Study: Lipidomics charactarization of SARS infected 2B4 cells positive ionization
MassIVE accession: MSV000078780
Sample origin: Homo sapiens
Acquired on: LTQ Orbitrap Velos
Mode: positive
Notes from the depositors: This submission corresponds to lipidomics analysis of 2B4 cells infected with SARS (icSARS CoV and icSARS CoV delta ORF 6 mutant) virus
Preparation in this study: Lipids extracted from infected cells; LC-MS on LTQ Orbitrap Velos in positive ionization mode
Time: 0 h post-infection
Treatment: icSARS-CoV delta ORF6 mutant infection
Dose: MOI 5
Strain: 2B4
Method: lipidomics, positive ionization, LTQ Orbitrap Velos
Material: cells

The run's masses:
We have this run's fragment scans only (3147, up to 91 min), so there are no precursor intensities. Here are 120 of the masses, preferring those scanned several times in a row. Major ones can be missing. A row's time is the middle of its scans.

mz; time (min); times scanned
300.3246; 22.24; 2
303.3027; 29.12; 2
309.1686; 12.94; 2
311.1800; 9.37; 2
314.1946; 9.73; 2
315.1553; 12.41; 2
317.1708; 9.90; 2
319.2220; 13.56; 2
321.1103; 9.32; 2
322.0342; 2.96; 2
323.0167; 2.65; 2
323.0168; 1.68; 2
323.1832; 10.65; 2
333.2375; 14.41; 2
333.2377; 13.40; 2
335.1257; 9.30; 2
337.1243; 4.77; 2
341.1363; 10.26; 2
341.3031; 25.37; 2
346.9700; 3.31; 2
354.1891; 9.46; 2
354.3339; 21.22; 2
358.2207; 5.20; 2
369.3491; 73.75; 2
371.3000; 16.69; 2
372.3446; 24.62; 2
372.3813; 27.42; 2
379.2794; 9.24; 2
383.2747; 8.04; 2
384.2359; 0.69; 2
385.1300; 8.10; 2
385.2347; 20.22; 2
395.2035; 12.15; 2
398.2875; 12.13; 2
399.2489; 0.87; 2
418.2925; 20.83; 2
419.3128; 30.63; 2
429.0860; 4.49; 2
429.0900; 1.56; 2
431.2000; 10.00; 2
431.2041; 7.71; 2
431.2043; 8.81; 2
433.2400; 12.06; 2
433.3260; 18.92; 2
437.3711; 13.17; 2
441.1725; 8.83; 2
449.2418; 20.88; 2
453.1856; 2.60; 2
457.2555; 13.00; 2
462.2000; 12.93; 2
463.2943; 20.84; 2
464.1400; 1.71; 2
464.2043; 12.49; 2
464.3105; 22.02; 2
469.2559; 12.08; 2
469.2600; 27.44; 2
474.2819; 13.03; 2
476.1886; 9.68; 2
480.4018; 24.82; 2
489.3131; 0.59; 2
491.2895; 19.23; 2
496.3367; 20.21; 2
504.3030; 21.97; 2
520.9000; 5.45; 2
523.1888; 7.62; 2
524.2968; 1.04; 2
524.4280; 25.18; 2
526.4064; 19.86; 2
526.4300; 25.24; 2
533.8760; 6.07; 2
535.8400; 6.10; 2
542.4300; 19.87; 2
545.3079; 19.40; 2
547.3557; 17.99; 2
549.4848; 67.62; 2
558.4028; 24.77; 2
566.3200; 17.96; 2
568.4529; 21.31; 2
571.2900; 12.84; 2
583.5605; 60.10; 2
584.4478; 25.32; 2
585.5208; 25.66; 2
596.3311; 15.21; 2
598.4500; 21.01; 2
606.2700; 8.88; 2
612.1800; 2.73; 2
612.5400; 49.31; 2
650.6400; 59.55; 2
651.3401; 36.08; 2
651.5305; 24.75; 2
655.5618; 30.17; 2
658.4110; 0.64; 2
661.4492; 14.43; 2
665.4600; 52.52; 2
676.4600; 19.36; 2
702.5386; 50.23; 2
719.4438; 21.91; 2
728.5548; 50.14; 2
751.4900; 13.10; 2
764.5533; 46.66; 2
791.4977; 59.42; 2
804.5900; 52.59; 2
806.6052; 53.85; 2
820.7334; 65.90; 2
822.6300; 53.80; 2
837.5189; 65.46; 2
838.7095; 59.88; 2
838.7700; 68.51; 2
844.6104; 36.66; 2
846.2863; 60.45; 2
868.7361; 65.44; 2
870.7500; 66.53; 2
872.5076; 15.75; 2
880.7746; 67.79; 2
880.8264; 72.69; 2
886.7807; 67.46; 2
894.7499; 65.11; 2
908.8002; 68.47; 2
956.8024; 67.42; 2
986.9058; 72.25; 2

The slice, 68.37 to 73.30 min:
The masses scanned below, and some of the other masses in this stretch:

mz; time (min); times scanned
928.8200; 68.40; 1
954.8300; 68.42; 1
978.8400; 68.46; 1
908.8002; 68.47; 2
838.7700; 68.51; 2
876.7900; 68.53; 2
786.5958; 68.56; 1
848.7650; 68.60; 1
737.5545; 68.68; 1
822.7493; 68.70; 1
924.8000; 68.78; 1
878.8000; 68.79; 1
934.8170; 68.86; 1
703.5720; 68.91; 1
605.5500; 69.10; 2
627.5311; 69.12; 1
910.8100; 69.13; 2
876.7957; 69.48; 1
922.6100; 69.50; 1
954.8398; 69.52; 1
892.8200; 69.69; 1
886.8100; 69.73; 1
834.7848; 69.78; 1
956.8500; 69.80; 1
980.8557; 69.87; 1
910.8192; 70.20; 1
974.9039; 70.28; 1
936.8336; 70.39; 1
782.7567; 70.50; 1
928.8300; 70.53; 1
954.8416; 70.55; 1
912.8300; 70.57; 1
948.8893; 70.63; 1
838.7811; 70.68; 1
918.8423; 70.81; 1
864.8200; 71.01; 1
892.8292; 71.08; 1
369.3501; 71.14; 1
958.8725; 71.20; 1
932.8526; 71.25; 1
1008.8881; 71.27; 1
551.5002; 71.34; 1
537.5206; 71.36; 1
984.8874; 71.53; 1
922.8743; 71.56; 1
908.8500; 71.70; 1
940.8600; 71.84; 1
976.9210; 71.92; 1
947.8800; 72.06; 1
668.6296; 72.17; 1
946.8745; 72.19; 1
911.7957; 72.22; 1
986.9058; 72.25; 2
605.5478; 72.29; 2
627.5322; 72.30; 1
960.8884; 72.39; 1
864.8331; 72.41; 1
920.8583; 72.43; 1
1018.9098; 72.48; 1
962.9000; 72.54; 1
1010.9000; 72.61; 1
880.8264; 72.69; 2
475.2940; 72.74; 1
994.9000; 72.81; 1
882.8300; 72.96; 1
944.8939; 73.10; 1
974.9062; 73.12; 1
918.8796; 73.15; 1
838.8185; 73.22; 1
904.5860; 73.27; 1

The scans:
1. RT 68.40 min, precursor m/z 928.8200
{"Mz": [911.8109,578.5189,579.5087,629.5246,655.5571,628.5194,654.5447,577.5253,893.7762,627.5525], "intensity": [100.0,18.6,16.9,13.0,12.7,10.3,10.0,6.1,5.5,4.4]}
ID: Ion formula probably C59H108NO6+. The selected precursor is its M+2 isotope peak.

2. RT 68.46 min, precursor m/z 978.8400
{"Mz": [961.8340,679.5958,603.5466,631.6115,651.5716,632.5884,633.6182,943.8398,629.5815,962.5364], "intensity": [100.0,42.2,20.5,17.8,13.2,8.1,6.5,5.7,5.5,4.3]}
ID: Ion formula probably C63H112NO6+. Some main peaks are unassigned, so the spectrum may be mixed.

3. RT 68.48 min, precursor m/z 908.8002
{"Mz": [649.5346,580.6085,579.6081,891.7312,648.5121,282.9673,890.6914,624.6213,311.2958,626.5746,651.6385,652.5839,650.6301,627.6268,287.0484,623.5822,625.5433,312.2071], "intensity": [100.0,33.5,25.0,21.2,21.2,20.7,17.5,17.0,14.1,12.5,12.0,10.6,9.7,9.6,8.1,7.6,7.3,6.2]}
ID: Ion formula probably C59H106NO5+. This scan alone may not settle the call.

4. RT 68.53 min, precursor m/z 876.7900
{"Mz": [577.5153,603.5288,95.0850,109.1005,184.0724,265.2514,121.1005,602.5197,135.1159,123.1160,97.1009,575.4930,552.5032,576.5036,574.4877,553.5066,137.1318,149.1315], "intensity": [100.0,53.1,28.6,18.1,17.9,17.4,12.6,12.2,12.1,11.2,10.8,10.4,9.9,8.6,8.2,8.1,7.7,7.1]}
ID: Ion formula probably C55H104NO6+.

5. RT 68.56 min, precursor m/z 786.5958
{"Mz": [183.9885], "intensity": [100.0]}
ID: Ion formula probably C44H85NO8P+.

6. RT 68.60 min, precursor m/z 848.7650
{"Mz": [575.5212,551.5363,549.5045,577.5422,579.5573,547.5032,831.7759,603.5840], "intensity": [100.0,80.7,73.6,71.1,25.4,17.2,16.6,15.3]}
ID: Ion formula probably C53H102NO6+. This scan alone may not settle the call. Estimated probability 0.77.
Peak formulas, by exact mass:
547.5032 C36H67O3+
551.5363 C36H71O3+
575.5212 C34H71O6+

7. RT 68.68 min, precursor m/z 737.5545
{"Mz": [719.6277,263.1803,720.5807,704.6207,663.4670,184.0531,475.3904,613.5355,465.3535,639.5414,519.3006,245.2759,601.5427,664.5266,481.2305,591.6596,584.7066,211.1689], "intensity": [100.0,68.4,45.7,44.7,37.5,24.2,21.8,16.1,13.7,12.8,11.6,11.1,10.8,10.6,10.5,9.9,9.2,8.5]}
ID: Ion formula probably C42H78N2O6P+. This scan alone may not settle the call.

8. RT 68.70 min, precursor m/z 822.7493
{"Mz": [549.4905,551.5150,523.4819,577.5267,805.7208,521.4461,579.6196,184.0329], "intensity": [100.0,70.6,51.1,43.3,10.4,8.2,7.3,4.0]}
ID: Composition C51H100NO6+; not identified further.

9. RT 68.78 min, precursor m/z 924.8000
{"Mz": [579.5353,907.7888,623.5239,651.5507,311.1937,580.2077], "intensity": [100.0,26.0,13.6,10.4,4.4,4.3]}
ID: Ion formula probably C59H106NO6+. This scan alone may not settle the call. Estimated probability 0.69.
Peak formulas, by exact mass:
579.5353 C40H69NO+•
651.5507 C40H75O6+

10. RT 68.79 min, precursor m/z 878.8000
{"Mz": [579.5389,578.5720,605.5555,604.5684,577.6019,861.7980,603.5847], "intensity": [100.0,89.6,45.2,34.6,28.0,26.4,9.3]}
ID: Ion formula probably C55H106NO6+. The selected precursor is its M+2 isotope peak.

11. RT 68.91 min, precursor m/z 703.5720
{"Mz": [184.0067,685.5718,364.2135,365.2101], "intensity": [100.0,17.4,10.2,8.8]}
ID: Candidate ion formulas, none certain: C39H80N2O6P+ 0.19.

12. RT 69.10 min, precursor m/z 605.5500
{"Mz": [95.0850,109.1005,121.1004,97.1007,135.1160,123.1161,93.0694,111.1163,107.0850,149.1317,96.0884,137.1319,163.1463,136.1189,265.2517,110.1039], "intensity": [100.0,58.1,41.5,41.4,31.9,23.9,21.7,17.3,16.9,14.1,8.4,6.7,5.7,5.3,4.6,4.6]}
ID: Composition C39H73O4+; not identified further. Estimated probability 1.00. Likely class: Glycerolipids.
Peak formulas, by exact mass:
93.0694 C7H9+
95.0850 C7H11+
97.1007 C7H13+
107.0850 C8H11+
109.1005 C8H13+
111.1163 C8H15+
121.1004 C9H13+
123.1161 C9H15+
135.1160 C10H15+
137.1319 C10H17+
149.1317 C11H17+
163.1463 C12H19+
265.2517 C18H33O+

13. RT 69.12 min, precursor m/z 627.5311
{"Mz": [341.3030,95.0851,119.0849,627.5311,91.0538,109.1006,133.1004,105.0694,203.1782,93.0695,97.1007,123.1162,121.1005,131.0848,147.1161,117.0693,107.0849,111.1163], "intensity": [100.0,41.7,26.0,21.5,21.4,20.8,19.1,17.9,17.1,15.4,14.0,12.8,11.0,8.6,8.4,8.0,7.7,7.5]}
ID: Ion C41H71O4+, likely [M+H-H2O]+ of C41H72O5; structure open. Estimated probability 0.95. Likely class: Glycerolipids.
Peak formulas, by exact mass:
91.0538 C7H7+
93.0695 C7H9+
95.0851 C7H11+
97.1007 C7H13+
105.0694 C8H9+
107.0849 C8H11+
109.1006 C8H13+
111.1163 C8H15+
117.0693 C9H9+
119.0849 C9H11+
121.1005 C9H13+
123.1162 C9H15+
131.0848 C10H11+
133.1004 C10H13+
147.1161 C11H15+
203.1782 C15H23+
341.3030 C21H41O3+
627.5311 C41H71O4+ precursor

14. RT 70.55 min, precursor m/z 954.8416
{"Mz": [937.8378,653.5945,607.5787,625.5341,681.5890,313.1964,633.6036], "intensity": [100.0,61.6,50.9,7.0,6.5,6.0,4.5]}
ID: Composition C61H112NO6+; not identified further. Estimated probability 0.97. Likely class: Glycerolipids.
Peak formulas, by exact mass:
607.5787 C43H75O+
625.5341 C38H73O6+
937.8378 C61H111NO5+•

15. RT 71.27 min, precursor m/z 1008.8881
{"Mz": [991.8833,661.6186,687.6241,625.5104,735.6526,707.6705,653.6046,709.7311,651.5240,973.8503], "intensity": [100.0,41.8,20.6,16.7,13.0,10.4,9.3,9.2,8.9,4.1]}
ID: Composition C65H118NO6+; not identified further. Estimated probability 0.95. Likely class: Glycerolipids.
Peak formulas, by exact mass:
653.6046 C41H81O5+
687.6241 C45H83O4+
973.8503 C65H113O5+
991.8833 C65H117NO5+•

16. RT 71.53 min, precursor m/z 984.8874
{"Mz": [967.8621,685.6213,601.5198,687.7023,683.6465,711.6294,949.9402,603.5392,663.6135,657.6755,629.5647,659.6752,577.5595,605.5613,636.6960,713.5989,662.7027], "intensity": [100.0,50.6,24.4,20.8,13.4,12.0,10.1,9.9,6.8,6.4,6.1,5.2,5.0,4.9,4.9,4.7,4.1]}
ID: Composition C63H118NO6+; not identified further. Estimated probability 0.98. Likely class: Glycerolipids.
Peak formulas, by exact mass:
636.6960 C43H90NO+
967.8621 C63H115O6+

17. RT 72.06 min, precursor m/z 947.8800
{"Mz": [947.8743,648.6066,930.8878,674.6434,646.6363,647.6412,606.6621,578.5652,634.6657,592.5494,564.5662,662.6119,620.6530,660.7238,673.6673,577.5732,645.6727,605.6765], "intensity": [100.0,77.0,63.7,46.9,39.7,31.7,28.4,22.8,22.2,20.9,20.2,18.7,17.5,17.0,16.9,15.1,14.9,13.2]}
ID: Ion formula probably C60H116NO6+. The selected precursor is its M+1 isotope peak.

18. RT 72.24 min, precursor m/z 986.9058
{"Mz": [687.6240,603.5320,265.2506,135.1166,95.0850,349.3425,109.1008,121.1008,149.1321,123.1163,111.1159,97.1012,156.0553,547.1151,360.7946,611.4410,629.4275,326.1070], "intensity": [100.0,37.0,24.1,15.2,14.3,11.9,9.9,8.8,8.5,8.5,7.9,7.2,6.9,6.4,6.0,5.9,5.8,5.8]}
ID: triacylglycerol; TG 60:3; C63H116O6; [M+NH4]+.
Peak formulas, by exact mass:
95.0850 C7H11+
97.1012 C7H13+
109.1008 C8H13+
111.1159 C8H15+
121.1008 C9H13+
123.1163 C9H15+
135.1166 C10H15+
149.1321 C11H17+
265.2506 C18H33O+
603.5320 C39H71O4+
687.6240 C45H83O4+

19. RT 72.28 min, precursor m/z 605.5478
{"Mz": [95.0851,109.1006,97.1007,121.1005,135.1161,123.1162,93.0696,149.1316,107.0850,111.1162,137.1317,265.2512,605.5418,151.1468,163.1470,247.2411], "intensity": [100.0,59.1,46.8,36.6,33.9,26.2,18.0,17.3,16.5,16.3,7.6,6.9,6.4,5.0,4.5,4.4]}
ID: Composition C39H73O4+; not identified further. Estimated probability 1.00. Likely class: Glycerolipids.
Peak formulas, by exact mass:
93.0696 C7H9+
95.0851 C7H11+
97.1007 C7H13+
107.0850 C8H11+
109.1006 C8H13+
111.1162 C8H15+
121.1005 C9H13+
123.1162 C9H15+
135.1161 C10H15+
137.1317 C10H17+
149.1316 C11H17+
151.1468 C11H19+
163.1470 C12H19+
247.2411 C18H31+
265.2512 C18H33O+
605.5418 C39H73O4+ precursor

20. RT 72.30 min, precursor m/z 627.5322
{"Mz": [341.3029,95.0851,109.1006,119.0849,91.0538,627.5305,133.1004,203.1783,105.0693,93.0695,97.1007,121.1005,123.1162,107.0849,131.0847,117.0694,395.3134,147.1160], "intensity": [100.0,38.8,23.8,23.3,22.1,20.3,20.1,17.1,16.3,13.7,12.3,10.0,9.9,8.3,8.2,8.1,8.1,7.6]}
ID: Ion C41H71O4+, likely [M+H-H2O]+ of C41H72O5; structure open. Estimated probability 0.95. Likely class: Glycerolipids.
Peak formulas, by exact mass:
91.0538 C7H7+
93.0695 C7H9+
95.0851 C7H11+
97.1007 C7H13+
105.0693 C8H9+
107.0849 C8H11+
109.1006 C8H13+
117.0694 C9H9+
119.0849 C9H11+
121.1005 C9H13+
123.1162 C9H15+
131.0847 C10H11+
133.1004 C10H13+
147.1160 C11H15+
203.1783 C15H23+
341.3029 C21H41O3+
395.3134 C24H43O4+
627.5305 C41H71O4+ precursor

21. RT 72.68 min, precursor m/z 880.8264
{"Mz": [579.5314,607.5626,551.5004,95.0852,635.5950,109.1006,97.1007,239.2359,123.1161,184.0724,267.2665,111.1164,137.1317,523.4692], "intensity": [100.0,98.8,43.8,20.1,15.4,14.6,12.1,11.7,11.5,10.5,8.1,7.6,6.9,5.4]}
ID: triacylglycerol; TG 52:0; C55H106O6; [M+NH4]+. Only the total of carbons and double bonds is known.
Peak formulas, by exact mass:
95.0852 C7H11+
97.1007 C7H13+
109.1006 C8H13+
111.1164 C8H15+
123.1161 C9H15+
137.1317 C10H17+
239.2359 C16H31O+
267.2665 C18H35O+
523.4692 C33H63O4+
551.5004 C35H67O4+
579.5314 C37H71O4+
607.5626 C39H75O4+
635.5950 C41H79O4+

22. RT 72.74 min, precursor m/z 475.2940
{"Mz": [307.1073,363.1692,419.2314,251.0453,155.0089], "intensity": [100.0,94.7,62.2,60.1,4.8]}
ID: Ion C28H44O4P+, likely [M+H]+ of C28H43O4P; structure open. Estimated probability 0.99. Likely class: Organic phosphoric acids and derivatives.
Chance of each structure for C28H43O4P [M+H]+:
bis(2,4-ditert-butylphenyl) hydrogen phosphate, CC(C)(C)c1ccc(OP(=O)(O)Oc2ccc(C(C)(C)C)cc2C(C)(C)C)c(C(C)(C)C)c1 (0.35)
not listed (0.65)
Peak formulas, by exact mass:
251.0453 C12H12O4P+
307.1073 C16H20O4P+
363.1692 C20H28O4P+
419.2314 C24H36O4P+

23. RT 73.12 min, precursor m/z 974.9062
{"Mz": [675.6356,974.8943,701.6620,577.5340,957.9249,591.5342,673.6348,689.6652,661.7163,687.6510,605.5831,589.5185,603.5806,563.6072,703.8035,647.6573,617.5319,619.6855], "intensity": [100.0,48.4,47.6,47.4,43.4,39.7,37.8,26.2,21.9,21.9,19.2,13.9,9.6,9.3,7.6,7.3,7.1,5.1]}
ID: Ion formula probably C62H120NO6+. Estimated probability 0.83. Likely class: Glycerolipids.
Peak formulas, by exact mass:
563.6072 C39H79O+
589.5185 C38H69O4+
591.5342 C38H71O4+
605.5831 C40H77O3+
661.7163 C46H93O+
673.6348 C44H83NO3+•
687.6510 C45H85NO3+•
701.6620 C43H89O6+
703.8035 C50H103+

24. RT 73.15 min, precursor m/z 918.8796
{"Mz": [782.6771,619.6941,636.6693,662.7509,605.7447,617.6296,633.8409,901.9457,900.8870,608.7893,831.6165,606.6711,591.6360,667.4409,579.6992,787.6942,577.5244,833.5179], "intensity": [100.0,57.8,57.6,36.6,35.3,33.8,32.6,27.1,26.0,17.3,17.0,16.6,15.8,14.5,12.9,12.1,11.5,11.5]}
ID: Ion formula probably C59H116NO5+.

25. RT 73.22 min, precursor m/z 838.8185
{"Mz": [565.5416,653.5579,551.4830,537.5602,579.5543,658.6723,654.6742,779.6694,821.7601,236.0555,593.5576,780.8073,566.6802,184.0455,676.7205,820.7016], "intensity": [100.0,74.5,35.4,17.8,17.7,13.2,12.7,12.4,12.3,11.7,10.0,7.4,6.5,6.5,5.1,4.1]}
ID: Ion formula probably C53H108NO5+.

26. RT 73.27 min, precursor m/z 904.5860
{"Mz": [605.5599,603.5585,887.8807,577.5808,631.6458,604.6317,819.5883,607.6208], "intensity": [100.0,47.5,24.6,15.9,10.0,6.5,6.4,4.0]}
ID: Tentatively the lipid PI 38:4 (C47H83O13P, [M+NH4]+). Estimated probability 0.58.

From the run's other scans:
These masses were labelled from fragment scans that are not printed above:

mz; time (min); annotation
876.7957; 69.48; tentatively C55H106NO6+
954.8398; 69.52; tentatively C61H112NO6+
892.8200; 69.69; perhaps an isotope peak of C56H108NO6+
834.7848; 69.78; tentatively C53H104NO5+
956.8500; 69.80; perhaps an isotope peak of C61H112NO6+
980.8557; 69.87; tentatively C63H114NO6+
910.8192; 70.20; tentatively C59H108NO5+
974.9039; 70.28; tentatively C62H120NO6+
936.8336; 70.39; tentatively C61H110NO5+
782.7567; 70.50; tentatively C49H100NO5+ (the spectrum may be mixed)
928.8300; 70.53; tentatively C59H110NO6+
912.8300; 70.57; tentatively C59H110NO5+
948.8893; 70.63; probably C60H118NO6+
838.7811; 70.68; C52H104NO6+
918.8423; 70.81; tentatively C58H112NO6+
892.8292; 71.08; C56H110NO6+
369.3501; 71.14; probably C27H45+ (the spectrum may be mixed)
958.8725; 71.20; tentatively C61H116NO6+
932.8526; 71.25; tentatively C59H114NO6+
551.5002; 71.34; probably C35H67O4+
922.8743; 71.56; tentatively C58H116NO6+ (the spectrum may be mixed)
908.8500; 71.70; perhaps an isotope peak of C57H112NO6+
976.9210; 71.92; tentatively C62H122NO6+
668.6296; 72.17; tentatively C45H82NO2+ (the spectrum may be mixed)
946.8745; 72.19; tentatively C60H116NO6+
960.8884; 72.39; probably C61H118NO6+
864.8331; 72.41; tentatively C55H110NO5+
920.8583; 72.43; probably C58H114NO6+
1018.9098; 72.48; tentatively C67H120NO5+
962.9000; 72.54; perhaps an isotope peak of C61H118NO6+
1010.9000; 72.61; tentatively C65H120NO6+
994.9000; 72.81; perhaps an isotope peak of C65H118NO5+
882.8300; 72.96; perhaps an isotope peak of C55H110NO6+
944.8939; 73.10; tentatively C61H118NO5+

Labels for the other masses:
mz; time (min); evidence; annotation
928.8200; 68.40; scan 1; perhaps an isotope peak of C59H108NO6+
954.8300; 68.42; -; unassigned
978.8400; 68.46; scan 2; tentatively C63H112NO6+ (the spectrum may be mixed)
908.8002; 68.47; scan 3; tentatively C59H106NO5+
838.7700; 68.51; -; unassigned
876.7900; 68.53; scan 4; perhaps an isotope peak of C55H104NO6+
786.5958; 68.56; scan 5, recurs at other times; tentatively C44H85NO8P+ (perhaps background, or a peak's tail)
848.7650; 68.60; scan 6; tentatively C53H102NO6+
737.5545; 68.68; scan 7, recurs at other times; tentatively C42H78N2O6P+ (perhaps background, or a peak's tail)
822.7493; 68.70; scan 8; probably C51H100NO6+
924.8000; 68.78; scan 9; tentatively C59H106NO6+
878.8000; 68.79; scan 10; perhaps an isotope peak of C55H106NO6+
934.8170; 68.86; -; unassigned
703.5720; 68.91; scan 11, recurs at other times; unassigned (perhaps background, or a peak's tail)
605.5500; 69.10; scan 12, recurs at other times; C39H73O4+ (perhaps background, or a peak's tail)
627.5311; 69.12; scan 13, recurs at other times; probably C41H72O5 [M+H-H2O]+ (perhaps background, or a peak's tail)
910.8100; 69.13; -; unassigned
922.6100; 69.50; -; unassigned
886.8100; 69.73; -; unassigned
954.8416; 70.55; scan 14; C61H112NO6+
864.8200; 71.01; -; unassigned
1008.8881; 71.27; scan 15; C65H118NO6+
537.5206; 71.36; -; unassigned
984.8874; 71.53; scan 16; C63H118NO6+
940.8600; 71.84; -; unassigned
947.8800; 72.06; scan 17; perhaps an isotope peak of C60H116NO6+
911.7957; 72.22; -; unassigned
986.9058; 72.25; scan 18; TG 60:3, C63H116O6 [M+NH4]+
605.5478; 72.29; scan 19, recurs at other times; C39H73O4+ (perhaps background, or a peak's tail)
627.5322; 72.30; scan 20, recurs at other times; probably C41H72O5 [M+H-H2O]+ (perhaps background, or a peak's tail)
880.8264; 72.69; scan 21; TG 52:0, C55H106O6 [M+NH4]+
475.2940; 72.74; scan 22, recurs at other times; probably C28H43O4P [M+H]+ (perhaps background, or a peak's tail)
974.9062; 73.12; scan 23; tentatively C62H120NO6+
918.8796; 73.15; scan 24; tentatively C59H116NO5+
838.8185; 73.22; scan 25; tentatively C53H108NO5+
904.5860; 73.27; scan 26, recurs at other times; tentatively PI 38:4, C47H83O13P [M+NH4]+ (perhaps background, or a peak's tail)